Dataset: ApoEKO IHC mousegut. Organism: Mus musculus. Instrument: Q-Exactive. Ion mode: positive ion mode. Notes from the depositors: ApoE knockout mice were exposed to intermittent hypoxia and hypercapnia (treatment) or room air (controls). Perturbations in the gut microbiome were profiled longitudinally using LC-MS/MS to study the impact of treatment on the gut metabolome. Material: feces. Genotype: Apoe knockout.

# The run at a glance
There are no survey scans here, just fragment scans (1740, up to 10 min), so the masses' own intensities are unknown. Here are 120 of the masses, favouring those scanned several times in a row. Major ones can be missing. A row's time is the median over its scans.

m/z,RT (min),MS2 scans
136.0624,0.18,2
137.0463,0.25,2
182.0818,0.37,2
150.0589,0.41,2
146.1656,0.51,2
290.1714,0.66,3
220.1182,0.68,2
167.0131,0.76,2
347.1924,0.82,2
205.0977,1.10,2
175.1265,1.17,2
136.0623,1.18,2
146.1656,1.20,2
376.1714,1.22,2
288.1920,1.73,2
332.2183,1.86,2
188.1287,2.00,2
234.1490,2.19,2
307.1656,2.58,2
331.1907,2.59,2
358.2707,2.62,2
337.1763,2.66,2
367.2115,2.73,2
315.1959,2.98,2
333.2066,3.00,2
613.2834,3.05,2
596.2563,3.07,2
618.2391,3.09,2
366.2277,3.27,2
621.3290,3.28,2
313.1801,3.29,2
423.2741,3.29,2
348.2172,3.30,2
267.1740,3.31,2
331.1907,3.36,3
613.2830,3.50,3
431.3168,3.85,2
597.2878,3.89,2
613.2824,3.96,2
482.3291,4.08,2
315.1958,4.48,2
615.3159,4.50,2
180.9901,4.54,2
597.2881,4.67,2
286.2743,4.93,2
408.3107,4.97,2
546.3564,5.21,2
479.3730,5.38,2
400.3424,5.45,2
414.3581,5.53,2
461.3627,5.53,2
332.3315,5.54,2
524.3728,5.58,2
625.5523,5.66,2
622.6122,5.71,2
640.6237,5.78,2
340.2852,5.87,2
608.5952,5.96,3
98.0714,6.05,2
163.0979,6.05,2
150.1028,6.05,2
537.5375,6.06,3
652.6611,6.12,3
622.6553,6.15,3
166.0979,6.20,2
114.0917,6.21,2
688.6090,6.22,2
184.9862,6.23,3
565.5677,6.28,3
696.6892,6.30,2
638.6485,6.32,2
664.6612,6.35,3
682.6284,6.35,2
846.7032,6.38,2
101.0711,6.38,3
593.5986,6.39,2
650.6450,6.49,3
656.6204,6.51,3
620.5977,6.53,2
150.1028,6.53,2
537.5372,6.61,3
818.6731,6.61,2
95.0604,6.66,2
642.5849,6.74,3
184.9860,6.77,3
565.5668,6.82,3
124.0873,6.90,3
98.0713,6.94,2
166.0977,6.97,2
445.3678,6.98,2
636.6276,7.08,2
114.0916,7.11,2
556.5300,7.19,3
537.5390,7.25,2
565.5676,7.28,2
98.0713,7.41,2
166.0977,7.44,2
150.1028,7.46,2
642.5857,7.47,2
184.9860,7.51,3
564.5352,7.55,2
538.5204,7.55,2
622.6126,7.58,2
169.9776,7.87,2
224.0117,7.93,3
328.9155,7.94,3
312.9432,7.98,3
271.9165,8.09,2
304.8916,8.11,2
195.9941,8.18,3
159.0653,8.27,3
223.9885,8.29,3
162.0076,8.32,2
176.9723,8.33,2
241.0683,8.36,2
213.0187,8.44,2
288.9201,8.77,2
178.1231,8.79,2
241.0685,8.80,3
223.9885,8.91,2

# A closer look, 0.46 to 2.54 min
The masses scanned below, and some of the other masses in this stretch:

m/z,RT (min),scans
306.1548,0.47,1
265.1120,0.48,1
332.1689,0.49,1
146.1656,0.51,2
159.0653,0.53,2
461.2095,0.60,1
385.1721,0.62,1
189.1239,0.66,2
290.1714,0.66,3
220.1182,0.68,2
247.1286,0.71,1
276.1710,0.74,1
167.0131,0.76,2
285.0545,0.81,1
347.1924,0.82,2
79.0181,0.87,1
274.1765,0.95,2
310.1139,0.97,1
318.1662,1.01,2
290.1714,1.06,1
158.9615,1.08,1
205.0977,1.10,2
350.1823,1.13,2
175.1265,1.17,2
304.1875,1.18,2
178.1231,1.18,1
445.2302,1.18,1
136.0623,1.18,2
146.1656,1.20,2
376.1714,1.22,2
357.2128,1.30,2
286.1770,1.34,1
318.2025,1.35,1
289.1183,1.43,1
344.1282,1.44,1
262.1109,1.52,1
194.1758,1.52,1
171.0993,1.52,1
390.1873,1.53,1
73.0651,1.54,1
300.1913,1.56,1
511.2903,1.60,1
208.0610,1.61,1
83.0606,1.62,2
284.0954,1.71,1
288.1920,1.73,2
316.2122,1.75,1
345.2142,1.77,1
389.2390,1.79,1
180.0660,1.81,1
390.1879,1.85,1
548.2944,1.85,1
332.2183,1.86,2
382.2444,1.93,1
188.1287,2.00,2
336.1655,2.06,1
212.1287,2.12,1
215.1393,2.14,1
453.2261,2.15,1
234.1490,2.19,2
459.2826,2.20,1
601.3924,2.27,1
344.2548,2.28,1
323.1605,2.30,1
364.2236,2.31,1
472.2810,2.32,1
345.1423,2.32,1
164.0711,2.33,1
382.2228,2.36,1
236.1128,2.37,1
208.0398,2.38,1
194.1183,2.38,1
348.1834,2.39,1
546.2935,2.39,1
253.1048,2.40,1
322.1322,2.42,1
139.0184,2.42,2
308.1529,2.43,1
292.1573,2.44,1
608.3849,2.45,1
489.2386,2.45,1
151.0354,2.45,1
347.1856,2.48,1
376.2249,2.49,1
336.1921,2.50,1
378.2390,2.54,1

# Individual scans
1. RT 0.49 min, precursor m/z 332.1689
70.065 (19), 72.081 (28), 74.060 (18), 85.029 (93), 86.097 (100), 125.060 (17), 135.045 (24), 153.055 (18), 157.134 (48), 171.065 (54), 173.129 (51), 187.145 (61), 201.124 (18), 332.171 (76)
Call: Tentatively the lipid CAR 8:2;O3 (C15H25NO7, [M+H]+). (p = 0.68).
Fragment ions:
- 70.065 = C4H8N+
- 72.081 = C4H10N+
- 74.060 = C3H8NO+
- 85.029 = C4H5O2+
- 86.097 = C5H12N+
- 125.060 = C7H9O2+
- 135.045 = C8H7O2+
- 153.055 = C8H9O3+
- 171.065 = C8H11O4+
- 332.171 = C15H26NO7+ (precursor)

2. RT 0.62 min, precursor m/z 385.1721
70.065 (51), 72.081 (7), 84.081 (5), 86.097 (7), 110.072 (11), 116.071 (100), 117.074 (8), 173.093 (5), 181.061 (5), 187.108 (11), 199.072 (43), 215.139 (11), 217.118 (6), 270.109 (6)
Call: C16H25N4O7+; most likely C16H24N4O7 as [M+H]+. No structure assigned. (p = 0.76).
Fragment ions:
- 70.065 = C4H8N+
- 72.081 = C4H10N+
- 84.081 = C5H10N+
- 86.097 = C5H12N+
- 110.072 = C5H8N3+
- 116.071 = C5H10NO2+
- 173.093 = C7H13N2O3+
- 181.061 = C8H9N2O3+
- 187.108 = C8H15N2O3+
- 199.072 = C8H11N2O4+
- 215.139 = C10H19N2O3+
- 217.118 = C9H17N2O4+
- 270.109 = C11H16N3O5+

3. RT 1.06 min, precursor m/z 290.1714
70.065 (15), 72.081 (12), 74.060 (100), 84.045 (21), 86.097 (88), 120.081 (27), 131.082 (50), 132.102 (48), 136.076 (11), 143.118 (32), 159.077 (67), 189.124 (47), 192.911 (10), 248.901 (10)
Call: C12H24N3O5+; most likely C12H23N3O5 as [M+H]+. No structure assigned. (p = 0.99). Class: Carboxylic acids and derivatives.
Structure candidates for C12H23N3O5 [M+H]+, most likely first:
- Thr-Gly-Leu, CC(C)CC(NC(=O)CNC(=O)C(N)C(C)O)C(=O)O (0.29)
- Thr-Gly-Ile, CCC(C)C(NC(=O)CNC(=O)C(N)C(C)O)C(=O)O (0.13)
- not listed (0.58)
Fragment ions:
- 70.065 = C4H8N+
- 72.081 = C4H10N+
- 74.060 = C3H8NO+
- 84.045 = C4H6NO+
- 86.097 = C5H12N+
- 120.081 = C8H10N+
- 131.082 = C5H11N2O2+
- 132.102 = C6H14NO2+
- 136.076 = C8H10NO+
- 143.118 = C7H15N2O+
- 159.077 = C6H11N2O3+
- 189.124 = C8H17N2O3+

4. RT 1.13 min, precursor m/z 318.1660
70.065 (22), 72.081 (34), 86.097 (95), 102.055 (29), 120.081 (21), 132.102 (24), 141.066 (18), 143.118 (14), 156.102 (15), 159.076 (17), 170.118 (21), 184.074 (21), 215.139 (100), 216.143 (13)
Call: C13H24N3O6+; most likely C13H23N3O6 as [M+H]+. No structure assigned. (p = 0.99).
Fragment ions:
- 70.065 = C4H8N+
- 72.081 = C4H10N+
- 86.097 = C5H12N+
- 102.055 = C4H8NO2+
- 120.081 = C8H10N+
- 132.102 = C6H14NO2+
- 141.066 = C6H9N2O2+
- 143.118 = C7H15N2O+
- 156.102 = C8H14NO2+
- 159.076 = C6H11N2O3+
- 170.118 = C9H16NO2+
- 215.139 = C10H19N2O3+

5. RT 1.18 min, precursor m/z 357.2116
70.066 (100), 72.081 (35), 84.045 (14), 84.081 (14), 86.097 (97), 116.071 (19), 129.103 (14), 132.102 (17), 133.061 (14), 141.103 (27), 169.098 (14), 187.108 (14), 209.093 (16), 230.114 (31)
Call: C16H29N4O5+; most likely C16H28N4O5 as [M+H]+. No structure assigned. (p = 0.91).
Fragment ions:
- 70.066 = C4H8N+
- 72.081 = C4H10N+
- 84.045 = C4H6NO+
- 84.081 = C5H10N+
- 86.097 = C5H12N+
- 116.071 = C5H10NO2+
- 129.103 = C6H13N2O+
- 132.102 = C6H14NO2+
- 133.061 = C4H9N2O3+
- 141.103 = C7H13N2O+
- 169.098 = C8H13N2O2+
- 187.108 = C8H15N2O3+
- 209.093 = C10H13N2O3+
- 230.114 = C9H16N3O4+

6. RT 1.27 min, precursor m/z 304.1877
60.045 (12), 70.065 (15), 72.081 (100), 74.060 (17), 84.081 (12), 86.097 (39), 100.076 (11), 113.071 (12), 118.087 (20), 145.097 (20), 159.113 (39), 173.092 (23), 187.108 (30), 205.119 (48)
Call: C13H26N3O5+; most likely C13H25N3O5 as [M+H]+. No structure assigned. (p = 0.97).
Structure candidates for C13H25N3O5 [M+H]+, most likely first:
- Val-Ser-Val, CC(C)C(N)C(=O)NC(CO)C(=O)NC(C(=O)O)C(C)C (0.24)
- not listed (0.76)
Fragment ions:
- 60.045 = C2H6NO+
- 70.065 = C4H8N+
- 72.081 = C4H10N+
- 74.060 = C3H8NO+
- 84.081 = C5H10N+
- 86.097 = C5H12N+
- 100.076 = C5H10NO+
- 113.071 = C5H9N2O+
- 118.087 = C5H12NO2+
- 145.097 = C6H13N2O2+
- 159.113 = C7H15N2O2+
- 173.092 = C7H13N2O3+
- 187.108 = C8H15N2O3+
- 205.119 = C8H17N2O4+

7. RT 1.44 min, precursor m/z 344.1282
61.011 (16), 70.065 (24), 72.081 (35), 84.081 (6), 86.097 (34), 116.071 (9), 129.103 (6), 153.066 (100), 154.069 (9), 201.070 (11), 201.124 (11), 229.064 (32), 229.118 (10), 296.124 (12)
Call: Neutral losses: CH4S to 296.124. Low-mass fragments fit 153.066 C7H9N2O2+, 129.103 C6H13N2O+, 116.071 C5H10NO2+, 86.097 C5H12N+, 84.081 C5H10N+, 72.081 C4H10N+, 70.065 C4H8N+. Tentative formulas, best first: C14H22N3O5S+, score 0.45.

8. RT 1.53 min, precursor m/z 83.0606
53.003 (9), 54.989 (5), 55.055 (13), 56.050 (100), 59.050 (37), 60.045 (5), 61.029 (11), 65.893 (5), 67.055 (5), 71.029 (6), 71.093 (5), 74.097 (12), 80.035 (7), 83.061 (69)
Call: C4H7N2+; most likely C4H6N2 as [M+H]+. No structure assigned. (p = 0.94).
Structure candidates for C4H6N2 [M+H]+, most likely first:
- Fomepizole, Cc1cn[nH]c1 (0.31)
- 4-methylimidazole, Cc1cnc[nH]1 (0.06)
- not listed (0.63)
Fragment ions:
- 56.050 = C3H6N+
- 83.061 = C4H7N2+ (precursor)

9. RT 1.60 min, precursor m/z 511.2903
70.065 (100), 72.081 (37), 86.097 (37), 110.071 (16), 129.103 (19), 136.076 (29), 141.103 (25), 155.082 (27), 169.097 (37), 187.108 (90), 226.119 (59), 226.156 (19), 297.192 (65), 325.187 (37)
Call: Low-mass fragments fit 169.097 C8H13N2O2+, 155.082 C7H11N2O2+, 141.103 C7H13N2O+, 136.076 C8H10NO+, 129.103 C6H13N2O+, 110.071 C5H8N3+, 86.097 C5H12N+, 72.081 C4H10N+, 70.065 C4H8N+.

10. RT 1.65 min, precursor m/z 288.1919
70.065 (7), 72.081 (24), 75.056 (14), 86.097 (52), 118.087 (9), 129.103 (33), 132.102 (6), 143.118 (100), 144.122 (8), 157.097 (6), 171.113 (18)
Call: C13H26N3O4+; most likely C13H25N3O4 as [M+H]+. No structure assigned. (p = 0.98).
Structure candidates for C13H25N3O4 [M+H]+, most likely first:
- Gly-Ile-Val, CCC(C)C(NC(=O)CN)C(=O)NC(C(=O)O)C(C)C (0.23)
- Gly-Leu-Val, CC(C)CC(NC(=O)CN)C(=O)NC(C(=O)O)C(C)C (0.07)
- not listed (0.70)
Fragment ions:
- 70.065 = C4H8N+
- 72.081 = C4H10N+
- 75.056 = C2H7N2O+
- 86.097 = C5H12N+
- 118.087 = C5H12NO2+
- 129.103 = C6H13N2O+
- 132.102 = C6H14NO2+
- 143.118 = C7H15N2O+
- 157.097 = C7H13N2O2+
- 171.113 = C8H15N2O2+

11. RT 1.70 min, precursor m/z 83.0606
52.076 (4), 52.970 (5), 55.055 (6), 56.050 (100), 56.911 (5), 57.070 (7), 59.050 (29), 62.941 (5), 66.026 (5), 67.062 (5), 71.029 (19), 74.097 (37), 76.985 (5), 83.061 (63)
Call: C4H7N2+; most likely C4H6N2 as [M+H]+. No structure assigned. (p = 0.93).
Structure candidates for C4H6N2 [M+H]+, most likely first:
- Fomepizole, Cc1cn[nH]c1 (0.30)
- 4-methylimidazole, Cc1cnc[nH]1 (0.06)
- not listed (0.64)
Fragment ions:
- 56.050 = C3H6N+
- 83.061 = C4H7N2+ (precursor)

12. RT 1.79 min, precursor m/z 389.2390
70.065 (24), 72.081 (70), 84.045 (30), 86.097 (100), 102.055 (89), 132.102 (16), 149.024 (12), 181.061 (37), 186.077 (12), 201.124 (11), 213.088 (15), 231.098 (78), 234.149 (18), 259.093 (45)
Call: C17H33N4O6+; most likely C17H32N4O6 as [M+H]+. No structure assigned. (p = 0.85). Class: Polypeptides. This scan alone may not settle the call.
Fragment ions:
- 70.065 = C4H8N+
- 72.081 = C4H10N+
- 84.045 = C4H6NO+
- 86.097 = C5H12N+
- 102.055 = C4H8NO2+
- 132.102 = C6H14NO2+
- 149.024 = C8H5O3+
- 181.061 = C8H9N2O3+
- 186.077 = C8H12NO4+
- 201.124 = C9H17N2O3+
- 213.088 = C9H13N2O4+
- 231.098 = C9H15N2O5+
- 234.149 = C14H20NO2+
- 259.093 = C10H15N2O6+

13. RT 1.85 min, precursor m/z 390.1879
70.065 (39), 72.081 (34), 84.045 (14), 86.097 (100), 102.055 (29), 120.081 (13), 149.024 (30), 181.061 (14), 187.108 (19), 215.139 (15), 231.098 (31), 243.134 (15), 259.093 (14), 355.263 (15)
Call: C16H28N3O8+; most likely C16H27N3O8 as [M+H]+. No structure assigned. (p = 0.93).
Fragment ions:
- 70.065 = C4H8N+
- 72.081 = C4H10N+
- 84.045 = C4H6NO+
- 86.097 = C5H12N+
- 102.055 = C4H8NO2+
- 120.081 = C8H10N+
- 149.024 = C8H5O3+
- 181.061 = C8H9N2O3+
- 187.108 = C8H15N2O3+
- 215.139 = C10H19N2O3+
- 231.098 = C9H15N2O5+
- 243.134 = C11H19N2O4+
- 259.093 = C10H15N2O6+

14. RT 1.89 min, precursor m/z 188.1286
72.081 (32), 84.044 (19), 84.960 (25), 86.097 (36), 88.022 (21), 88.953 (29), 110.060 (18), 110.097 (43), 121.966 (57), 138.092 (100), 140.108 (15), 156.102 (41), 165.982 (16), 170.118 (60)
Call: C9H18NO3+; most likely C9H17NO3 as [M+H]+. No structure assigned. (p = 0.90).
Fragment ions:
- 72.081 = C4H10N+
- 84.044 = C4H6NO+
- 86.097 = C5H12N+
- 110.060 = C6H8NO+
- 110.097 = C7H12N+
- 138.092 = C8H12NO+
- 140.108 = C8H14NO+
- 156.102 = C8H14NO2+
- 170.118 = C9H16NO2+

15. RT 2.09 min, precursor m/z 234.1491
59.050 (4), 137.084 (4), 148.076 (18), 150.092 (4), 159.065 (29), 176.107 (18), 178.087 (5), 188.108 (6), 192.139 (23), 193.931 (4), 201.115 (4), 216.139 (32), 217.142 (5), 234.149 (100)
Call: The ion is C14H20NO2+. (p = 0.97).
Fragment ions:
- 59.050 = C3H7O+
- 137.084 = C8H11NO+•
- 148.076 = C9H10NO+
- 150.092 = C9H12NO+
- 176.107 = C11H14NO+
- 178.087 = C10H12NO2+
- 188.108 = C12H14NO+
- 192.139 = C12H18NO+
- 201.115 = C13H15NO+•
- 216.139 = C14H18NO+
- 234.149 = C14H20NO2+ (precursor)

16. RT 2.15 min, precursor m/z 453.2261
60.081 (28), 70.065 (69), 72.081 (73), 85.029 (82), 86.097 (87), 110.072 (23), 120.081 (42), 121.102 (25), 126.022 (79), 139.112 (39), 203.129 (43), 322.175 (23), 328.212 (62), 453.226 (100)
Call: C19H37N2O8S+; most likely C19H36N2O8S as [M+H]+. No structure assigned. (p = 0.86).
Structure candidates for C19H36N2O8S [M+H]+, most likely first:
- C[N+](C)(C)CC(CC(=O)[O-])OC(=O)CCCCCCCCC(=O)NCCS(=O)(=O)O (in silico) (0.22)
- not listed (0.78)
Fragment ions:
- 60.081 = C3H10N+
- 70.065 = C4H8N+
- 72.081 = C4H10N+
- 85.029 = C4H5O2+
- 86.097 = C5H12N+
- 120.081 = C8H10N+
- 121.102 = C9H13+
- 126.022 = C2H8NO3S+
- 139.112 = C9H15O+
- 203.129 = C10H19O4+
- 328.212 = C17H30NO5+
- 453.226 = C19H37N2O8S+ (precursor)

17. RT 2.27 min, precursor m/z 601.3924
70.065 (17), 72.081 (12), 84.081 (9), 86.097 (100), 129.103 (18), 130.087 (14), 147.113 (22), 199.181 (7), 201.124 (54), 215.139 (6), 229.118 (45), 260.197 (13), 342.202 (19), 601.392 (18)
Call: [M+H]+ of C28H52N6O8; a weak lead is CC(C)CC(N)C(=O)NC(CC(C)C)C(=O)NC(CC(=O)O)C(=O)NC(CC(C)C)C(=O)NC(CCCCN)C(=O)O or something close to it. (p = 0.52).
Fragment ions:
- 70.065 = C4H8N+
- 72.081 = C4H10N+
- 84.081 = C5H10N+
- 86.097 = C5H12N+
- 129.103 = C6H13N2O+
- 130.087 = C6H12NO2+
- 147.113 = C6H15N2O2+
- 199.181 = C11H23N2O+
- 201.124 = C9H17N2O3+
- 215.139 = C10H19N2O3+
- 229.118 = C10H17N2O4+
- 260.197 = C12H26N3O3+
- 342.202 = C16H28N3O5+
- 601.392 = C28H53N6O8+ (precursor)

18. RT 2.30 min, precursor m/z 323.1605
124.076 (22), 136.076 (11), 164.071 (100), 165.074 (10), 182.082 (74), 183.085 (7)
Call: Tentative composition C16H23N2O5+. (p = 0.51).
Fragment ions:
- 124.076 = C7H10NO+
- 136.076 = C8H10NO+
- 164.071 = C9H10NO2+
- 182.082 = C9H12NO3+

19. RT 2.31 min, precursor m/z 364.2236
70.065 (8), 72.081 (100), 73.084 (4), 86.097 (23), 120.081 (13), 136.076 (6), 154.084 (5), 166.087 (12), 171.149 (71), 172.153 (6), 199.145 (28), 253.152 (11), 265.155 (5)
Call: [M+H]+ of C19H29N3O4; probably Val-Val-Phe, CC(C)C(N)C(=O)NC(C(=O)NC(Cc1ccccc1)C(=O)O)C(C)C or a near isomer. (p = 0.73).
Fragment ions:
- 70.065 = C4H8N+
- 72.081 = C4H10N+
- 86.097 = C5H12N+
- 120.081 = C8H10N+
- 136.076 = C8H10NO+
- 166.087 = C9H12NO2+
- 171.149 = C9H19N2O+
- 199.145 = C10H19N2O2+
- 265.155 = C14H21N2O3+

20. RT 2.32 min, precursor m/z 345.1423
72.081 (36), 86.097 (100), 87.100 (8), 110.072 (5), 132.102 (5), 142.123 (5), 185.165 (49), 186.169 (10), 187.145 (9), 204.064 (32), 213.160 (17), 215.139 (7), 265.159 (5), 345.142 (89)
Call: Tentative composition C16H22N2NaO5+. Another ion of the same compound would help confirm this. (p = 0.68).
Fragment ions:
- 72.081 = C4H10N+
- 86.097 = C5H12N+
- 132.102 = C6H14NO2+
- 142.123 = C8H16NO+
- 187.145 = C9H19N2O2+
- 204.064 = C9H11NNaO3+
- 215.139 = C10H19N2O3+
- 345.142 = C16H22N2NaO5+ (precursor)

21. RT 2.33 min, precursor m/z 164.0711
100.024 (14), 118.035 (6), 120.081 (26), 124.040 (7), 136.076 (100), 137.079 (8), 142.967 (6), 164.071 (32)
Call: [M+H-H2O]+ of C9H11NO3; best candidate, uncertain: Tyrosine, NC(Cc1ccc(O)cc1)C(=O)O. (p = 0.66).
Structure candidates for C9H11NO3 [M+H-H2O]+, most likely first:
- Tyrosine, NC(Cc1ccc(O)cc1)C(=O)O (0.66)
- not listed (0.34)
Fragment ions:
- 120.081 = C8H10N+
- 124.040 = C6H6NO2+
- 136.076 = C8H10NO+
- 164.071 = C9H10NO2+ (precursor)

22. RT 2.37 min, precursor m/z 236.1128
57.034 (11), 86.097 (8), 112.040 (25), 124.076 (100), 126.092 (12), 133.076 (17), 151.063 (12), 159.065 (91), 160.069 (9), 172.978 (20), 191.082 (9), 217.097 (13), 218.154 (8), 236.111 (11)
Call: The ion is C9H18NO6+. (p = 1.00).
Fragment ions:
- 57.034 = C3H5O+
- 151.063 = C8H9NO2+•
- 159.065 = C7H11O4+
- 236.111 = C9H18NO6+ (precursor)

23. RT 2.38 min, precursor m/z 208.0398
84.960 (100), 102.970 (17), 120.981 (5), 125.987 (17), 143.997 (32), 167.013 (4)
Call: Reads as calcium adduct ion (CaC7H10N3O2+). (p = 0.80)

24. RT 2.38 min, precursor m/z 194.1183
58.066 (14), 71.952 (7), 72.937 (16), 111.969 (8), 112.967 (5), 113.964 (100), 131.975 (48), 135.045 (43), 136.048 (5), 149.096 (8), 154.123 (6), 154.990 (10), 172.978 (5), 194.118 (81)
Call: Tentative composition C11H16NO2+. Some main peaks are unassigned, so the spectrum may be mixed.

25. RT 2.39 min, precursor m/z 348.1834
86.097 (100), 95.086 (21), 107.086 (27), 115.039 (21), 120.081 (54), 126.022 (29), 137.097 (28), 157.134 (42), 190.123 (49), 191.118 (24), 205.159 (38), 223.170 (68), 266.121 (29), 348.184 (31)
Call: C16H30NO5S+; most likely C16H29NO5S as [M+H]+. No structure assigned. This scan alone may not settle the call. (p = 0.71).
Fragment ions:
- 86.097 = C5H12N+
- 95.086 = C7H11+
- 107.086 = C8H11+
- 115.039 = C5H7O3+
- 120.081 = C8H10N+
- 126.022 = C2H8NO3S+
- 137.097 = C9H13O+
- 190.123 = C12H16NO+
- 205.159 = C14H21O+
- 223.170 = C14H23O2+
- 266.121 = C14H20NO2S+
- 348.184 = C16H30NO5S+ (precursor)

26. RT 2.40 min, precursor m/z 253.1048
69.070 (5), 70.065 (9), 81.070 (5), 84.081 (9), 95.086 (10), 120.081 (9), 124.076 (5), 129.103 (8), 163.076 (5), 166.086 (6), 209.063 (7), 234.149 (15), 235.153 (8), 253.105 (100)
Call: Low-mass fragments fit 129.103 C6H13N2O+, 124.076 C7H10NO+, 120.081 C8H10N+, 95.086 C7H11+, 84.081 C5H10N+, 81.070 C6H9+, 70.065 C4H8N+, 69.070 C5H9+.

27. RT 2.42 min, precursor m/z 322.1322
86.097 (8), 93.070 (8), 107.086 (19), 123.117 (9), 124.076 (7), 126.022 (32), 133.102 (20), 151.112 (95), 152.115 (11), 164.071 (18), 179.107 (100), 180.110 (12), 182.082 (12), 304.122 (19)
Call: Tentative composition C13H24NO6S+. (p = 0.73).
Fragment ions:
- 86.097 = C5H12N+
- 93.070 = C7H9+
- 107.086 = C8H11+
- 123.117 = C9H15+
- 124.076 = C7H10NO+
- 126.022 = C2H8NO3S+
- 133.102 = C10H13+
- 151.112 = C10H15O+
- 164.071 = C9H10NO2+
- 179.107 = C11H15O2+
- 182.082 = C9H12NO3+
- 304.122 = C13H22NO5S+

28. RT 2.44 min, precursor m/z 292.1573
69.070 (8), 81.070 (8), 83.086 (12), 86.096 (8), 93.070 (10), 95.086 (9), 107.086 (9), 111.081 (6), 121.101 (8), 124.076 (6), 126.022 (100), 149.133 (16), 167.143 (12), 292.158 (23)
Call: Tentatively the lipid FA 11:1 amide of taurine (C13H25NO4S, [M+H]+). (p = 0.78).
Fragment ions:
- 69.070 = C5H9+
- 81.070 = C6H9+
- 83.086 = C6H11+
- 86.096 = C5H12N+
- 93.070 = C7H9+
- 95.086 = C7H11+
- 107.086 = C8H11+
- 111.081 = C7H11O+
- 121.101 = C9H13+
- 124.076 = C7H10NO+
- 126.022 = C2H8NO3S+
- 149.133 = C11H17+
- 167.143 = C11H19O+
- 292.158 = C13H26NO4S+ (precursor)

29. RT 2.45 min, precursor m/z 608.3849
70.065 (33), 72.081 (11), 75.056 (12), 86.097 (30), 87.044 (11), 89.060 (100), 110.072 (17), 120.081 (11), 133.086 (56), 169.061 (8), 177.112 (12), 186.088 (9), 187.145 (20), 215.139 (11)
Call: Tentative composition C26H58NO14+. (p = 0.78).
Fragment ions:
- 87.044 = C4H7O2+
- 89.060 = C4H9O2+
- 133.086 = C6H13O3+
- 177.112 = C8H17O4+

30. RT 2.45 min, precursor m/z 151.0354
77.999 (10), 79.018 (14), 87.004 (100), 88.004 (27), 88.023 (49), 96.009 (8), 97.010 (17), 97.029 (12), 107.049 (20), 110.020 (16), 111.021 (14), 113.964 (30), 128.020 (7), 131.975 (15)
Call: Low-mass fragments fit 97.029 C5H5O2+.

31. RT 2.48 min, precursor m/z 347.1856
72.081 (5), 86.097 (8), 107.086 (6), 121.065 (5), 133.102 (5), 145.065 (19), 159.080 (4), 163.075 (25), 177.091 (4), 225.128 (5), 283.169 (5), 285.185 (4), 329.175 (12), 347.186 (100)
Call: Neutral losses: H2O to 329.175, CH2O2 + H2O to 283.169. Low-mass fragments fit 133.102 C10H13+, 121.065 C8H9O+, 107.086 C8H11+, 86.097 C5H12N+, 72.081 C4H10N+.

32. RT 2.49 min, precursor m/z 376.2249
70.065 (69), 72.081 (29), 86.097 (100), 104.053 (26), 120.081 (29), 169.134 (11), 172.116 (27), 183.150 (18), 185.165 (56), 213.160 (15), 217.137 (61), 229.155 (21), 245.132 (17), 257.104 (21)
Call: C20H30N3O4+; most likely C20H29N3O4 as [M+H]+. No structure assigned. (p = 0.72).
Fragment ions:
- 70.065 = C4H8N+
- 72.081 = C4H10N+
- 86.097 = C5H12N+
- 120.081 = C8H10N+
- 169.134 = C9H17N2O+
- 183.150 = C10H19N2O+
- 185.165 = C10H21N2O+
- 213.160 = C11H21N2O2+
- 229.155 = C11H21N2O3+

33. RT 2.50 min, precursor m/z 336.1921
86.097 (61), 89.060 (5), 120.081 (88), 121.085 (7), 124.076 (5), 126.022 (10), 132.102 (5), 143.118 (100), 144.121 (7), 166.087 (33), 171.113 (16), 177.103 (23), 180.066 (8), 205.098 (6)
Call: [M+H]+ of C17H25N3O4; a weak lead is Gly-Leu-Phe, CC(C)CC(NC(=O)CN)C(=O)NC(Cc1ccccc1)C(=O)O or something close to it. (p = 0.52).
Structure candidates for C17H25N3O4 [M+H]+, most likely first:
- Gly-Leu-Phe, CC(C)CC(NC(=O)CN)C(=O)NC(Cc1ccccc1)C(=O)O (0.29)
- Gly-Phe-Leu, CC(C)CC(NC(=O)C(Cc1ccccc1)NC(=O)CN)C(=O)O (0.05)
- Gly-Phe-Ile, CCC(C)C(NC(=O)C(Cc1ccccc1)NC(=O)CN)C(=O)O (0.05)
- Gly-Ile-Phe, CCC(C)C(NC(=O)CN)C(=O)NC(Cc1ccccc1)C(=O)O (0.05)
- not listed (0.56)
Fragment ions:
- 86.097 = C5H12N+
- 120.081 = C8H10N+
- 124.076 = C7H10NO+
- 132.102 = C6H14NO2+
- 143.118 = C7H15N2O+
- 166.087 = C9H12NO2+
- 171.113 = C8H15N2O2+
- 177.103 = C10H13N2O+
- 180.066 = C9H10NO3+
- 205.098 = C11H13N2O2+

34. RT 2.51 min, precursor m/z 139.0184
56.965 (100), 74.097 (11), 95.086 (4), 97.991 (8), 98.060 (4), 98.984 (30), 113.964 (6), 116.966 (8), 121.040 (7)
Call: Likely inorganic or metal-containing ion. This scan alone may not settle the call. (p = 0.78)

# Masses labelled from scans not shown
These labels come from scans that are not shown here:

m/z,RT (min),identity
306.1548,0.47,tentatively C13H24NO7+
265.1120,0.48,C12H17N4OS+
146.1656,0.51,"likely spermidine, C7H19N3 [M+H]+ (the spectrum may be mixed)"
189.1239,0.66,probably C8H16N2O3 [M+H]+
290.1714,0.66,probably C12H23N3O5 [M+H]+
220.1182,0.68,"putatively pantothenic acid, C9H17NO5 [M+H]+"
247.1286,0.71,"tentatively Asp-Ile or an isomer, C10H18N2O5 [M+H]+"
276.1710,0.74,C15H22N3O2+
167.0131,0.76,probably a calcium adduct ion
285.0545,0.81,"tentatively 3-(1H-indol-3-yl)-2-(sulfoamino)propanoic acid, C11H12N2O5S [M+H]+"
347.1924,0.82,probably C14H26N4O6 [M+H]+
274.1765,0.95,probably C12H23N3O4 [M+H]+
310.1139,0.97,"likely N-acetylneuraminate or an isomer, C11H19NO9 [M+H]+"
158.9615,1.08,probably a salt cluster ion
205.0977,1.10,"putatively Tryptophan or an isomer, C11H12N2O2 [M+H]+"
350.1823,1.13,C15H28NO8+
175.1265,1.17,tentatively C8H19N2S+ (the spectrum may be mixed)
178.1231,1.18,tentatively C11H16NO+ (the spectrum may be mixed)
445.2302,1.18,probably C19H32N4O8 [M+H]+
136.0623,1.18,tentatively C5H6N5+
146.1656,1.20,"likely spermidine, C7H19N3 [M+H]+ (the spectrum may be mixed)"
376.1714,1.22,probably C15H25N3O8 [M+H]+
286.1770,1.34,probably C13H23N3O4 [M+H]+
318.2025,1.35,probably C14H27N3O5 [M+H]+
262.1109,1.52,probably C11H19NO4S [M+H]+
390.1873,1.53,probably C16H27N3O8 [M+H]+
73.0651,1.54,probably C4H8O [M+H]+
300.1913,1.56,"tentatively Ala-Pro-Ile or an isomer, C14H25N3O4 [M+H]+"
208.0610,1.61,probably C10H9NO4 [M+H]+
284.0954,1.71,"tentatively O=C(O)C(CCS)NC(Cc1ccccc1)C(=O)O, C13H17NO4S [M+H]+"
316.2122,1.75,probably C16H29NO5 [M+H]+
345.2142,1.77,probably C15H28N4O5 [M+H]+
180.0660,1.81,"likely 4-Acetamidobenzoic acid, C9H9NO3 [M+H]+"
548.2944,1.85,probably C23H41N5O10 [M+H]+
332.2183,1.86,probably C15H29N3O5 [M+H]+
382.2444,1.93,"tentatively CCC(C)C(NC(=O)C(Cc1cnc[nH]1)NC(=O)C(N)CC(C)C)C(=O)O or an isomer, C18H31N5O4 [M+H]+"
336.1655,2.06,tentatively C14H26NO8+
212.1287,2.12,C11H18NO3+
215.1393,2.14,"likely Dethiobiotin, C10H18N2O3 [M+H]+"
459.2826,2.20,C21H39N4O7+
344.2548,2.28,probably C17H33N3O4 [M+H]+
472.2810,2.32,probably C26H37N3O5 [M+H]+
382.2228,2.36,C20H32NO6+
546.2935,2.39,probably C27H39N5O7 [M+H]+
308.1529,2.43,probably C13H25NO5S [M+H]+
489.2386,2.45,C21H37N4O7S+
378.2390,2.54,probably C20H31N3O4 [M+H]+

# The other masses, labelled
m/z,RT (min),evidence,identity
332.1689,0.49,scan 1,"tentatively CAR 8:2;O3, C15H25NO7 [M+H]+"
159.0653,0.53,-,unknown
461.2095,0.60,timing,probably [2M+Na]+ of the molecule that gives 220.1182 (putatively pantothenic acid)
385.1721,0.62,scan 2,probably C16H24N4O7 [M+H]+
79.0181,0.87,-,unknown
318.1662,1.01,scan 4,probably C13H23N3O6 [M+H]+
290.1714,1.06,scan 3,probably C12H23N3O5 [M+H]+
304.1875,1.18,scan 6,probably C13H25N3O5 [M+H]+
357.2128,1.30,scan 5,probably C16H28N4O5 [M+H]+
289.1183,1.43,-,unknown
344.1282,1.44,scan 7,unknown
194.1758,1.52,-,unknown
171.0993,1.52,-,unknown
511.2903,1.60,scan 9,unknown
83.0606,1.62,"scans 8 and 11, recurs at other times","probably C4H6N2 [M+H]+ (perhaps background, or a peak's tail)"
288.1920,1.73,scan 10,probably C13H25N3O4 [M+H]+
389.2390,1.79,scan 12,probably C17H32N4O6 [M+H]+
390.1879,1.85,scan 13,probably C16H27N3O8 [M+H]+
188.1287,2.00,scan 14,probably C9H17NO3 [M+H]+
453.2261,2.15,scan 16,probably C19H36N2O8S [M+H]+
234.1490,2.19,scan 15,C14H20NO2+
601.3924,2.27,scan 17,"tentatively CC(C)CC(N)C(=O)NC(CC(C)C)C(=O)NC(CC(=O)O)C(=O)NC(CC(C)C)C(=O)NC(CCCCN)C(=O)O or an isomer, C28H52N6O8 [M+H]+"
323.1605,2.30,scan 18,tentatively C16H23N2O5+
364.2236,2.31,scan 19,"likely Val-Val-Phe or an isomer, C19H29N3O4 [M+H]+"
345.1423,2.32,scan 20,tentatively C16H22N2NaO5+
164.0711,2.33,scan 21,"tentatively Tyrosine, C9H11NO3 [M+H-H2O]+"
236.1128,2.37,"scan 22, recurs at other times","C9H18NO6+ (perhaps background, or a peak's tail)"
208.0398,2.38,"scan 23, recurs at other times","probably a calcium adduct ion (perhaps background, or a peak's tail)"
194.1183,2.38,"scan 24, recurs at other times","tentatively C11H16NO2+ (the spectrum may be mixed) (perhaps background, or a peak's tail)"
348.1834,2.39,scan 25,probably C16H29NO5S [M+H]+
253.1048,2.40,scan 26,unknown
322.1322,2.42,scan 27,tentatively C13H24NO6S+
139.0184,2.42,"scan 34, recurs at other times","probably an inorganic or metal-containing ion (perhaps background, or a peak's tail)"
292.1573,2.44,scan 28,"tentatively FA 11:1 amide of taurine, C13H25NO4S [M+H]+"
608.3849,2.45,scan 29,tentatively C26H58NO14+
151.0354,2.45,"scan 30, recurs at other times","unknown (perhaps background, or a peak's tail)"
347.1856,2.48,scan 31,unknown
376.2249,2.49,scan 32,probably C20H29N3O4 [M+H]+
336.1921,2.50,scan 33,"tentatively Gly-Leu-Phe or an isomer, C17H25N3O4 [M+H]+"

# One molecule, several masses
- At 0.68 min, 2 masses probably come from one molecule, putatively pantothenic acid (C9H17NO5): 220.1182 [M+H]+ and 461.2095 [2M+Na]+.